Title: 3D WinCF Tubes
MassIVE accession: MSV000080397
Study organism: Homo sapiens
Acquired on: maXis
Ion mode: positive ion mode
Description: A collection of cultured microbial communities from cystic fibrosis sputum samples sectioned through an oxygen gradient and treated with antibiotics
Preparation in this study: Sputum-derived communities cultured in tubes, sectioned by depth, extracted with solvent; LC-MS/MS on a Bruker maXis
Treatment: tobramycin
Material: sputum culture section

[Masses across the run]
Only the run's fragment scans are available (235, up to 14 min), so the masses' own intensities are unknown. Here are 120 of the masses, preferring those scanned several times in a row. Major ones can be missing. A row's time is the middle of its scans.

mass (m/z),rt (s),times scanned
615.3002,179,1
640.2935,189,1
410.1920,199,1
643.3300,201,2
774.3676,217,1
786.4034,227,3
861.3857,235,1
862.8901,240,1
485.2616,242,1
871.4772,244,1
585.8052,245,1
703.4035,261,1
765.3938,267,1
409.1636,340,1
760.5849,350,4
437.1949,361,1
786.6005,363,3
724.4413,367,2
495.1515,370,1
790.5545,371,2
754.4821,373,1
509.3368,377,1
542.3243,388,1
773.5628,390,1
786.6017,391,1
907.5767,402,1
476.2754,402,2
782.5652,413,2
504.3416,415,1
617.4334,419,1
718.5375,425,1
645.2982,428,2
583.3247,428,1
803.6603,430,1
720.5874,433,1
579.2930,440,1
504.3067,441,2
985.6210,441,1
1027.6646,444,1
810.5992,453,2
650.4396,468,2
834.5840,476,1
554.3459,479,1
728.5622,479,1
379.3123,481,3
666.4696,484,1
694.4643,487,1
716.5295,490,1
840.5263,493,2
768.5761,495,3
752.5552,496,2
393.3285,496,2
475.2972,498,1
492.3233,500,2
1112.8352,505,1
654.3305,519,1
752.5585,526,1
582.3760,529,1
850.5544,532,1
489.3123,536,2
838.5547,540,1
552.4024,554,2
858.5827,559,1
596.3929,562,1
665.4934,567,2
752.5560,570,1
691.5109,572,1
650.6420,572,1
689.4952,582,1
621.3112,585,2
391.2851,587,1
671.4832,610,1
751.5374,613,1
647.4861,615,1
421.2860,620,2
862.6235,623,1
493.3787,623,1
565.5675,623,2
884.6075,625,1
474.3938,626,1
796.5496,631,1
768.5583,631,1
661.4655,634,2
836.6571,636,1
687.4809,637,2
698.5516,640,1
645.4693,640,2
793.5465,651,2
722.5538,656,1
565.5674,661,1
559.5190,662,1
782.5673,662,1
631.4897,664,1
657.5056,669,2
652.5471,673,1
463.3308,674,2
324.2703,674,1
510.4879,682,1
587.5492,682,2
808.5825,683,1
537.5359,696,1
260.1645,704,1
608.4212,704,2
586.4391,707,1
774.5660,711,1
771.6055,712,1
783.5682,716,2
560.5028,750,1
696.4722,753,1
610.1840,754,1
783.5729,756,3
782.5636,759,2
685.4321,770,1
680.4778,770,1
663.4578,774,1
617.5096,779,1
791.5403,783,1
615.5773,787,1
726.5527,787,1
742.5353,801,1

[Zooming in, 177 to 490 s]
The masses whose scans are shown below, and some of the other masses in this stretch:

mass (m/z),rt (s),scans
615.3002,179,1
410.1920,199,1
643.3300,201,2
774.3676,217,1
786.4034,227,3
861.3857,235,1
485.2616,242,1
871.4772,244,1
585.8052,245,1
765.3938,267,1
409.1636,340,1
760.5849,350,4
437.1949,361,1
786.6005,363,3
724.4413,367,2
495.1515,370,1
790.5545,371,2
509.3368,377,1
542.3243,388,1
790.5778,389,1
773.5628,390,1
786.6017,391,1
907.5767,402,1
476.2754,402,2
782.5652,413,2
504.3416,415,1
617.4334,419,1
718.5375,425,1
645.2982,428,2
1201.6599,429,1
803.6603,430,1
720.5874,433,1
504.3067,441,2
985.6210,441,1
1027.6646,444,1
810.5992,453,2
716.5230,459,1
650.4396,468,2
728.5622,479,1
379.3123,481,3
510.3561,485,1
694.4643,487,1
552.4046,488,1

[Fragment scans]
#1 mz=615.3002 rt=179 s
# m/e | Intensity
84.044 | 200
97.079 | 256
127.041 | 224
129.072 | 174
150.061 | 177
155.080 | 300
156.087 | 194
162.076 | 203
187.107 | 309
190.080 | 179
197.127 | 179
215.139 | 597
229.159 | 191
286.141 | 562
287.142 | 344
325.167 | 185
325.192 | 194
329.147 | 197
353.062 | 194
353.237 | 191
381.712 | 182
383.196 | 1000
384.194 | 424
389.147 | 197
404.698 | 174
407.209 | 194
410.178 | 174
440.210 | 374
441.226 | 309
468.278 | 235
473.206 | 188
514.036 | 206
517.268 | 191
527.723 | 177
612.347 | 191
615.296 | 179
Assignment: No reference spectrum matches. Formula: undetermined. Low-mass fragments fit 84.044 C4H6NO+.

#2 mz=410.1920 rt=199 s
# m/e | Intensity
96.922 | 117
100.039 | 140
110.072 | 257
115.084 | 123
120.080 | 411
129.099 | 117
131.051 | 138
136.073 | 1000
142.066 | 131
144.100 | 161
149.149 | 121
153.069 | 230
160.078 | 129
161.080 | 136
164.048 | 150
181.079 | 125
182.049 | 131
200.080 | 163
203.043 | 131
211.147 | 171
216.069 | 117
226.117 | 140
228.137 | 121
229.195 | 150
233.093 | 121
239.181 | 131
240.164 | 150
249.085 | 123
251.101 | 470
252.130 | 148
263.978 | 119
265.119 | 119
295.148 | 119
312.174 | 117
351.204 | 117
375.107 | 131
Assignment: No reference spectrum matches. Formula: undetermined. Low-mass fragments fit 120.080 C8H10N+, 100.039 C4H6NO2+.

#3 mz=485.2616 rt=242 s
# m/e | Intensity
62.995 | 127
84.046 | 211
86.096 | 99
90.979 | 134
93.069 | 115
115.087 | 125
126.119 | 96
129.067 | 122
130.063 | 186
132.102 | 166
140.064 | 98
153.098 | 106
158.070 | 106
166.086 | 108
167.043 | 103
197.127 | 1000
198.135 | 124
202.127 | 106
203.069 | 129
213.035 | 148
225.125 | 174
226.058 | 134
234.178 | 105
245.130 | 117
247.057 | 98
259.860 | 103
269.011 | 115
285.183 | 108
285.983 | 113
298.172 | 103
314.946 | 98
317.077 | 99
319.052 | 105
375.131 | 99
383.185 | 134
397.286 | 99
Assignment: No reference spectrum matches. Formula: undetermined. Low-mass fragments fit 115.087 C5H11N2O+, 86.096 C5H12N+.

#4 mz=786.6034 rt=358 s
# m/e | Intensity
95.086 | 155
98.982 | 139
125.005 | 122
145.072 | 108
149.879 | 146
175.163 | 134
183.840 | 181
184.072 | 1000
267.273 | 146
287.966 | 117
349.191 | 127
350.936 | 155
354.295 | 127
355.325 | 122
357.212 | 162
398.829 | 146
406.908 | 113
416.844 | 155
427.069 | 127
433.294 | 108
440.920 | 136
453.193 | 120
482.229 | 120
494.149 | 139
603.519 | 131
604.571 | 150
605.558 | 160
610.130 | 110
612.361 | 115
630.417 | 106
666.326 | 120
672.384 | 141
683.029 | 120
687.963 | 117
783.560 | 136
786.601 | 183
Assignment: Lipid: PC 36:2 (C44H84NO8P, [M+H]+).
Assigned peaks:
95.086 = C7H11+
786.601 = C44H85NO8P+ precursor

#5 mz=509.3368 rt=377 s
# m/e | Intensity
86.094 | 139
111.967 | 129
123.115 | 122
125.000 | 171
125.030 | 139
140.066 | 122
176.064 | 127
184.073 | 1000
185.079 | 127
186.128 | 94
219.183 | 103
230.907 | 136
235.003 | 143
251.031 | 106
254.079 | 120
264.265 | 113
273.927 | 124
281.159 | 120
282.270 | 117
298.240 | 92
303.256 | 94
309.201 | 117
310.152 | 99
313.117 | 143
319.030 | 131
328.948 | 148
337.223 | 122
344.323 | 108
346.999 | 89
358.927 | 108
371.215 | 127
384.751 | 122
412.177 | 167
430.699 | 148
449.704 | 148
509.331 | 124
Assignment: Tentative composition C24H50N2O7P+. This scan alone may not settle the call.

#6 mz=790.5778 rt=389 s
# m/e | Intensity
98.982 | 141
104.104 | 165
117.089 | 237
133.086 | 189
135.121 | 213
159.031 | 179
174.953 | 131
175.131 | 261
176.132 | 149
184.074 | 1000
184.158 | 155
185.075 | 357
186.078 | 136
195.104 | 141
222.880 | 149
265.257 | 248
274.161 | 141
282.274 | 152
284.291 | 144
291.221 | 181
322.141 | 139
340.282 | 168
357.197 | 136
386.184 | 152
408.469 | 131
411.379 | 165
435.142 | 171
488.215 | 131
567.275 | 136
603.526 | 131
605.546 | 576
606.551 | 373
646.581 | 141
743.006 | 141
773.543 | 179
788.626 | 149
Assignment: Level 3: PC O-38:7 | C46H80NO7P | [M+H]+. Only the total of carbons and double bonds is known.
Assigned peaks:
175.131 = C9H19O3+
284.291 = C18H38NO+
340.282 = C20H38NO3+
411.379 = C26H51O3+
605.546 = C39H73O4+ (loss of C7H8NO3P)
773.543 = C46H78O7P+ (loss of NH3)

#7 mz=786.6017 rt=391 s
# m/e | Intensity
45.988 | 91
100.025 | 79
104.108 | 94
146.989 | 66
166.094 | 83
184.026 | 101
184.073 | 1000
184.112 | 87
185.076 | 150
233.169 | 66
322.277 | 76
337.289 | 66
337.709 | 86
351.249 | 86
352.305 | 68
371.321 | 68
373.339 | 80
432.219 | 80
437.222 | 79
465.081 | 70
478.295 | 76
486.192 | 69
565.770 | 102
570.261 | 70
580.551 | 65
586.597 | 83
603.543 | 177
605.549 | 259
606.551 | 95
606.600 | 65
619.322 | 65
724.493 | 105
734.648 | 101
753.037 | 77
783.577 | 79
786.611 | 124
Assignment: [M+H]+ of PC 36:2, C44H84NO8P (rule-based lipid annotation).
Assigned peaks:
104.108 = C5H14NO+
184.112 = C13H14N+
337.289 = C25H37+
478.295 = C23H45NO7P+
605.549 = C39H73O4+ (loss of C5H12NO4P)
606.600 = C43H76N+

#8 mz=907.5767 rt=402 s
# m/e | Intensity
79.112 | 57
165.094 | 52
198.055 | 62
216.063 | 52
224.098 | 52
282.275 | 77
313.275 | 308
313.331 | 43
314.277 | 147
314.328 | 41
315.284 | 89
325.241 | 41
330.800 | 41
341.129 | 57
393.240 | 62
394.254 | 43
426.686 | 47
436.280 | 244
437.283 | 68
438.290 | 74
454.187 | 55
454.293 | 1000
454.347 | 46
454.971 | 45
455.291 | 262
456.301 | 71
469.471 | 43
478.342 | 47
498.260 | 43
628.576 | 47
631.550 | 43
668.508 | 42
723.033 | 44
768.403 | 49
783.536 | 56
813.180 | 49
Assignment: The ion is C42H89N2O14P2+. Estimated probability 1.00.
Assigned peaks:
198.055 = C12H8NO2+
628.576 = C38H79NO3P+

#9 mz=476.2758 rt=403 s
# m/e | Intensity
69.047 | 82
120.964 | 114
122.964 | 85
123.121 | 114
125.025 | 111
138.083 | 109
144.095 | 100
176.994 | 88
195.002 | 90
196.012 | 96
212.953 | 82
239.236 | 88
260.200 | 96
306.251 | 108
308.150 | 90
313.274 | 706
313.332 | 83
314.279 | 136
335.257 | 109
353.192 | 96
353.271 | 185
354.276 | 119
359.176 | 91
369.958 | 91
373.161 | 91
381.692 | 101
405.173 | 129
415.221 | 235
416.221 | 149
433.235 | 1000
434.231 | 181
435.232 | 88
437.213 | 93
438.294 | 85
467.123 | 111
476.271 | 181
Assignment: The ion is C21H44NNaO7P+. Estimated probability 0.98. Class: Glycerophospholipids.
Assigned peaks:
195.002 = C3H9NaO6P+
239.236 = C16H31O+
313.274 = C19H37O3+ (loss of C2H7NNaO4P)
354.276 = C17H41NO4P+ (loss of C4H3NaO3)
415.221 = C19H37NaO6P+ (loss of C2H7NO)
433.235 = C19H39NaO7P+ (loss of C2H5N)
476.271 = C21H44NNaO7P+ precursor

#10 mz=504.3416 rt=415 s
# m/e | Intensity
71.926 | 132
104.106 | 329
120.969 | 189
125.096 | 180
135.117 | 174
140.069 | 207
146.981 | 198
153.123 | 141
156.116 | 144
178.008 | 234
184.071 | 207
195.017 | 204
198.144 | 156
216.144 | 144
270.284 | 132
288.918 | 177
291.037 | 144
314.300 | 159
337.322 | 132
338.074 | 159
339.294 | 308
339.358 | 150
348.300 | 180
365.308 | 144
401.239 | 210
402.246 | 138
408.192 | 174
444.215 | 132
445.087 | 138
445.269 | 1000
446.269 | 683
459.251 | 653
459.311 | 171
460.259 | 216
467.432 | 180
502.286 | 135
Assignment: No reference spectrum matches. Formula: undetermined. Precursor loses C3H9N to 445.269. Low-mass fragments fit 135.117 C10H15+, 104.106 C5H14NO+.

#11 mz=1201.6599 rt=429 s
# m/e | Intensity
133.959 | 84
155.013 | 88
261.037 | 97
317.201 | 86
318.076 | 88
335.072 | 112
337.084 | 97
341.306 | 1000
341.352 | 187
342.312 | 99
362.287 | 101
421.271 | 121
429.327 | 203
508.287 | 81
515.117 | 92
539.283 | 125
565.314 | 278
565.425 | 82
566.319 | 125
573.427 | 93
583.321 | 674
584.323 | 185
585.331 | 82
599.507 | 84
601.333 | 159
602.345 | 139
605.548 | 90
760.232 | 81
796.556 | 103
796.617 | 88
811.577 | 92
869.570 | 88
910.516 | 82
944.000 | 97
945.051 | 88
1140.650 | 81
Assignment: Tentative composition C54H107O24P2+. Another ion of the same compound would help confirm this. Much of the strong signal is not assigned to this ion.

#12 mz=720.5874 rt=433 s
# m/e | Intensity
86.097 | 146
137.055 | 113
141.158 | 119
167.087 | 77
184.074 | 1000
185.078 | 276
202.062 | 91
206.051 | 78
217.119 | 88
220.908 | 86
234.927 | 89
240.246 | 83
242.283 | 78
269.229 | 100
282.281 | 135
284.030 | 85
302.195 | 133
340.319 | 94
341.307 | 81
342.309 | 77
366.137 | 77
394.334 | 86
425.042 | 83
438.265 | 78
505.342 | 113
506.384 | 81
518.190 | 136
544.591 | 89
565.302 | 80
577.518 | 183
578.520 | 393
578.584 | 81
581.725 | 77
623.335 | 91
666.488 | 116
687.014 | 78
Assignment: [M+H]+ of PC O-32:0, C40H82NO7P (rule-based lipid annotation).
Assigned peaks:
86.097 = C5H12N+
202.062 = C8H13NO3P+
242.283 = C16H36N+
282.281 = C18H36NO+
340.319 = C21H42NO2+
577.518 = C37H69O4+
578.584 = C38H76NO2+ (loss of C2H7O5P)

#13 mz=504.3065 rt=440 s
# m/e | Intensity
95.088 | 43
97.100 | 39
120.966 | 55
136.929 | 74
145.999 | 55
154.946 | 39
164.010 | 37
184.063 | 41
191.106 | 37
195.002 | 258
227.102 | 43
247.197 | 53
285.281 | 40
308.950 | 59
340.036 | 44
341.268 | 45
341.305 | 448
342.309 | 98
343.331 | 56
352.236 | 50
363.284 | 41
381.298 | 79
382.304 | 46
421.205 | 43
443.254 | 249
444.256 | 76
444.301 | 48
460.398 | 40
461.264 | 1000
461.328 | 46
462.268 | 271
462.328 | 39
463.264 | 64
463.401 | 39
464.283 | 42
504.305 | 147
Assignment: Tentative: LPE 18:0 (C23H48NO7P, [M+Na]+). Class: lysophosphatidylethanolamine.
Assigned peaks:
97.100 = C7H13+
145.999 = C4H5NO3P+
195.002 = C3H9NaO6P+
341.305 = C21H41O3+ (loss of C2H7NNaO4P)
363.284 = C21H40NaO3+ (loss of C2H8NO4P)
381.298 = C21H42NaO4+ (loss of C2H6NO3P)
443.254 = C21H41NaO6P+ (loss of C2H7NO)
461.264 = C21H43NaO7P+ (loss of C2H5N)
504.305 = C23H48NNaO7P+ precursor

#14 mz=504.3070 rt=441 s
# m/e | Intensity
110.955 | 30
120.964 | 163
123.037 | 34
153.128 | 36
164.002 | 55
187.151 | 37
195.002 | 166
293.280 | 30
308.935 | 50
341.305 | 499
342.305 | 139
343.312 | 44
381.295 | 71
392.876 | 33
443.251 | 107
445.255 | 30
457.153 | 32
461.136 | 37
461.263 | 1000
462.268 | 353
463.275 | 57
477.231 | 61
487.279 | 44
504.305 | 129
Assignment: Tentative: LPE 18:0 (C23H48NO7P, [M+Na]+). Class: lysophosphatidylethanolamine.
Assigned peaks:
195.002 = C3H9NaO6P+
341.305 = C21H41O3+ (loss of C2H7NNaO4P)
381.295 = C21H42NaO4+ (loss of C2H6NO3P)
443.251 = C21H41NaO6P+ (loss of C2H7NO)
461.263 = C21H43NaO7P+ (loss of C2H5N)
504.305 = C23H48NNaO7P+ precursor

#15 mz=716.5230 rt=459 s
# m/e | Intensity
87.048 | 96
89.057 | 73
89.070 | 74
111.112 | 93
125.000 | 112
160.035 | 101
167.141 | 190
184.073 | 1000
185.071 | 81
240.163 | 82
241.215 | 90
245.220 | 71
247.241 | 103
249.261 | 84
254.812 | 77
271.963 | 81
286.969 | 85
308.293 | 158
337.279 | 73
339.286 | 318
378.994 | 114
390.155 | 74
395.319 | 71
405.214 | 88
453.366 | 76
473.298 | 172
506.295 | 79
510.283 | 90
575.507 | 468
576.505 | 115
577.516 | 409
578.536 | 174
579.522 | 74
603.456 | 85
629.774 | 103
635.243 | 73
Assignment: The ion is C39H75NO8P+. Estimated probability 0.96.
Assigned peaks:
125.000 = C2H6O4P+
160.035 = C2H11NO5P+
167.141 = C11H19O+
241.215 = C15H29O2+
247.241 = C18H31+
308.293 = C20H38NO+
339.286 = C21H39O3+
453.366 = C24H54O5P+
473.298 = C25H46O6P+
576.505 = C33H71NO4P+ (loss of C6H4O4)
577.516 = C37H69O4+ (loss of C2H6NO4P)

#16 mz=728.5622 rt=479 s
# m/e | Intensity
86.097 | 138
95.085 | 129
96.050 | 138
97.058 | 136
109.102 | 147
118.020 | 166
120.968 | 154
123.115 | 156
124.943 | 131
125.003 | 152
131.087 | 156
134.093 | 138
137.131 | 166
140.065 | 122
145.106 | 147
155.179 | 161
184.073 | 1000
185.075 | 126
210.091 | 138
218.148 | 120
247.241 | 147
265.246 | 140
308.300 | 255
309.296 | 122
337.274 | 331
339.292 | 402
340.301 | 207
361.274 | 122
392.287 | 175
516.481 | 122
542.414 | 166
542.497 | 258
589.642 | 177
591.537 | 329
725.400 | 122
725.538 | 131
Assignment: Formula only (level 4): ion C41H79NO7P+; adduct uncertain.
Assigned peaks:
86.097 = C5H12N+
95.085 = C7H11+
109.102 = C8H13+
120.968 = C2H2O4P+
137.131 = C10H17+
155.179 = C11H23+
210.091 = C14H12NO+
247.241 = C18H31+
337.274 = C21H37O3+
340.301 = C24H38N+
361.274 = C23H37O3+
542.414 = C27H61NO7P+ (loss of C14H18)
591.537 = C38H71O4+ (loss of C3H8NO3P)

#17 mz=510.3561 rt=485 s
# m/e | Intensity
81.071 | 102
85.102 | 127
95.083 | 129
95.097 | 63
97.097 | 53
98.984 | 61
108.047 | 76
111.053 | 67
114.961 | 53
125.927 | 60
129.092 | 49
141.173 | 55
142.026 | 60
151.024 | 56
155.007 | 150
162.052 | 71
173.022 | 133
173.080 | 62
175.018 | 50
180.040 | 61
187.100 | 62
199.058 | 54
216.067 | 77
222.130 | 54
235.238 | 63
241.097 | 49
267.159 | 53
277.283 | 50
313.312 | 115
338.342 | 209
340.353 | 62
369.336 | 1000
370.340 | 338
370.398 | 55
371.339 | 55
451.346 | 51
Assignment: [M+H]+ of LPE 20:0, C25H52NO7P (rule-based lipid annotation). The spectrum gives chain length, not branching or attachment site.
Assigned peaks:
81.071 = C6H9+
85.102 = C6H13+
98.984 = H4O4P+
129.092 = C7H13O2+
142.026 = C2H9NO4P+
173.080 = C8H13O4+
180.040 = C5H11NO4P+
241.097 = C12H18O3P+
267.159 = C15H23O4+
338.342 = C22H44NO+ (loss of C3H9O6P)
369.336 = C23H45O3+ (loss of C2H8NO4P)

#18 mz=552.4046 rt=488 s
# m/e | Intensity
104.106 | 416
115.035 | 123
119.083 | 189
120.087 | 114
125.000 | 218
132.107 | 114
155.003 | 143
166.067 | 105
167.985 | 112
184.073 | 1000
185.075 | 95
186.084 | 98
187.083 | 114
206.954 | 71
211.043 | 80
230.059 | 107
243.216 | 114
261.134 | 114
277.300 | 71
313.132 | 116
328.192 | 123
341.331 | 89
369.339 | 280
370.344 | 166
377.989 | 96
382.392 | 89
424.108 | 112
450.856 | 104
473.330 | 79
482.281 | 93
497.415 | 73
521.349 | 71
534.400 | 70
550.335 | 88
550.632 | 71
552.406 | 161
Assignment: Level 3: LPC 20:0 | C28H58NO7P | [M+H]+.
Assigned peaks:
104.106 = C5H14NO+
125.000 = C2H6O4P+
370.344 = C26H44N+
552.406 = C28H59NO7P+ precursor

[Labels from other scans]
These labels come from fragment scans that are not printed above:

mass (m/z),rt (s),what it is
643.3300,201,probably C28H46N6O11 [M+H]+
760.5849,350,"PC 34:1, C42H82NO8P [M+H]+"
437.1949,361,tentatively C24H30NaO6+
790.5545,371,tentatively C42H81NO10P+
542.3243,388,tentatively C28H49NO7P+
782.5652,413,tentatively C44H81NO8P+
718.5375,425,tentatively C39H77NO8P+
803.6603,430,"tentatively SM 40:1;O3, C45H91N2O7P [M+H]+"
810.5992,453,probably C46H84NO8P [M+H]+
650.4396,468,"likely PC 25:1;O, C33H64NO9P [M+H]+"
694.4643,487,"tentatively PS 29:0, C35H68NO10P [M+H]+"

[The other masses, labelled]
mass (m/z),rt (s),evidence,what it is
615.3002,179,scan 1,unlabelled
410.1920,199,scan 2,unlabelled
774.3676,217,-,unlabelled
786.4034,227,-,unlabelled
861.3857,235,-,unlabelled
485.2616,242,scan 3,unlabelled
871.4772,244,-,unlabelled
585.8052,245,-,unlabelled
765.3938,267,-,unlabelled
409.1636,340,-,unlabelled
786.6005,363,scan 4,"PC 36:2, C44H84NO8P [M+H]+"
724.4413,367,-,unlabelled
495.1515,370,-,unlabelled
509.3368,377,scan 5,tentatively C24H50N2O7P+
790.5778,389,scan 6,"PC O-38:7, C46H80NO7P [M+H]+"
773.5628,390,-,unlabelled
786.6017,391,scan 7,"PC 36:2, C44H84NO8P [M+H]+"
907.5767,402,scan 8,C42H89N2O14P2+
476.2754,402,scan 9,C21H44NNaO7P+
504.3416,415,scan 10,unlabelled
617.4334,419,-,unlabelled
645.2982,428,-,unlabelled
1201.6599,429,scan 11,tentatively C54H107O24P2+ (the spectrum may be mixed)
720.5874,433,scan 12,"PC O-32:0, C40H82NO7P [M+H]+"
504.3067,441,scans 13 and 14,"tentatively LPE 18:0 or an isomer, C23H48NO7P [M+Na]+"
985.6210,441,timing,probably [2M+Na]+ of the molecule that gives 504.3067 (tentatively LPE 18:0 or an isomer)
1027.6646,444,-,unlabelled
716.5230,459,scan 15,C39H75NO8P+
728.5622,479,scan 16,C41H79NO7P+
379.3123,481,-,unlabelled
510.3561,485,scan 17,"LPE 20:0, C25H52NO7P [M+H]+"
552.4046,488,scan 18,"LPC 20:0, C28H58NO7P [M+H]+"

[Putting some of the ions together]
- At 441 s, 2 masses probably come from one molecule, tentatively LPE 18:0 or an isomer (C23H48NO7P): 504.3067 [M+Na]+ and 985.6210 [2M+Na]+.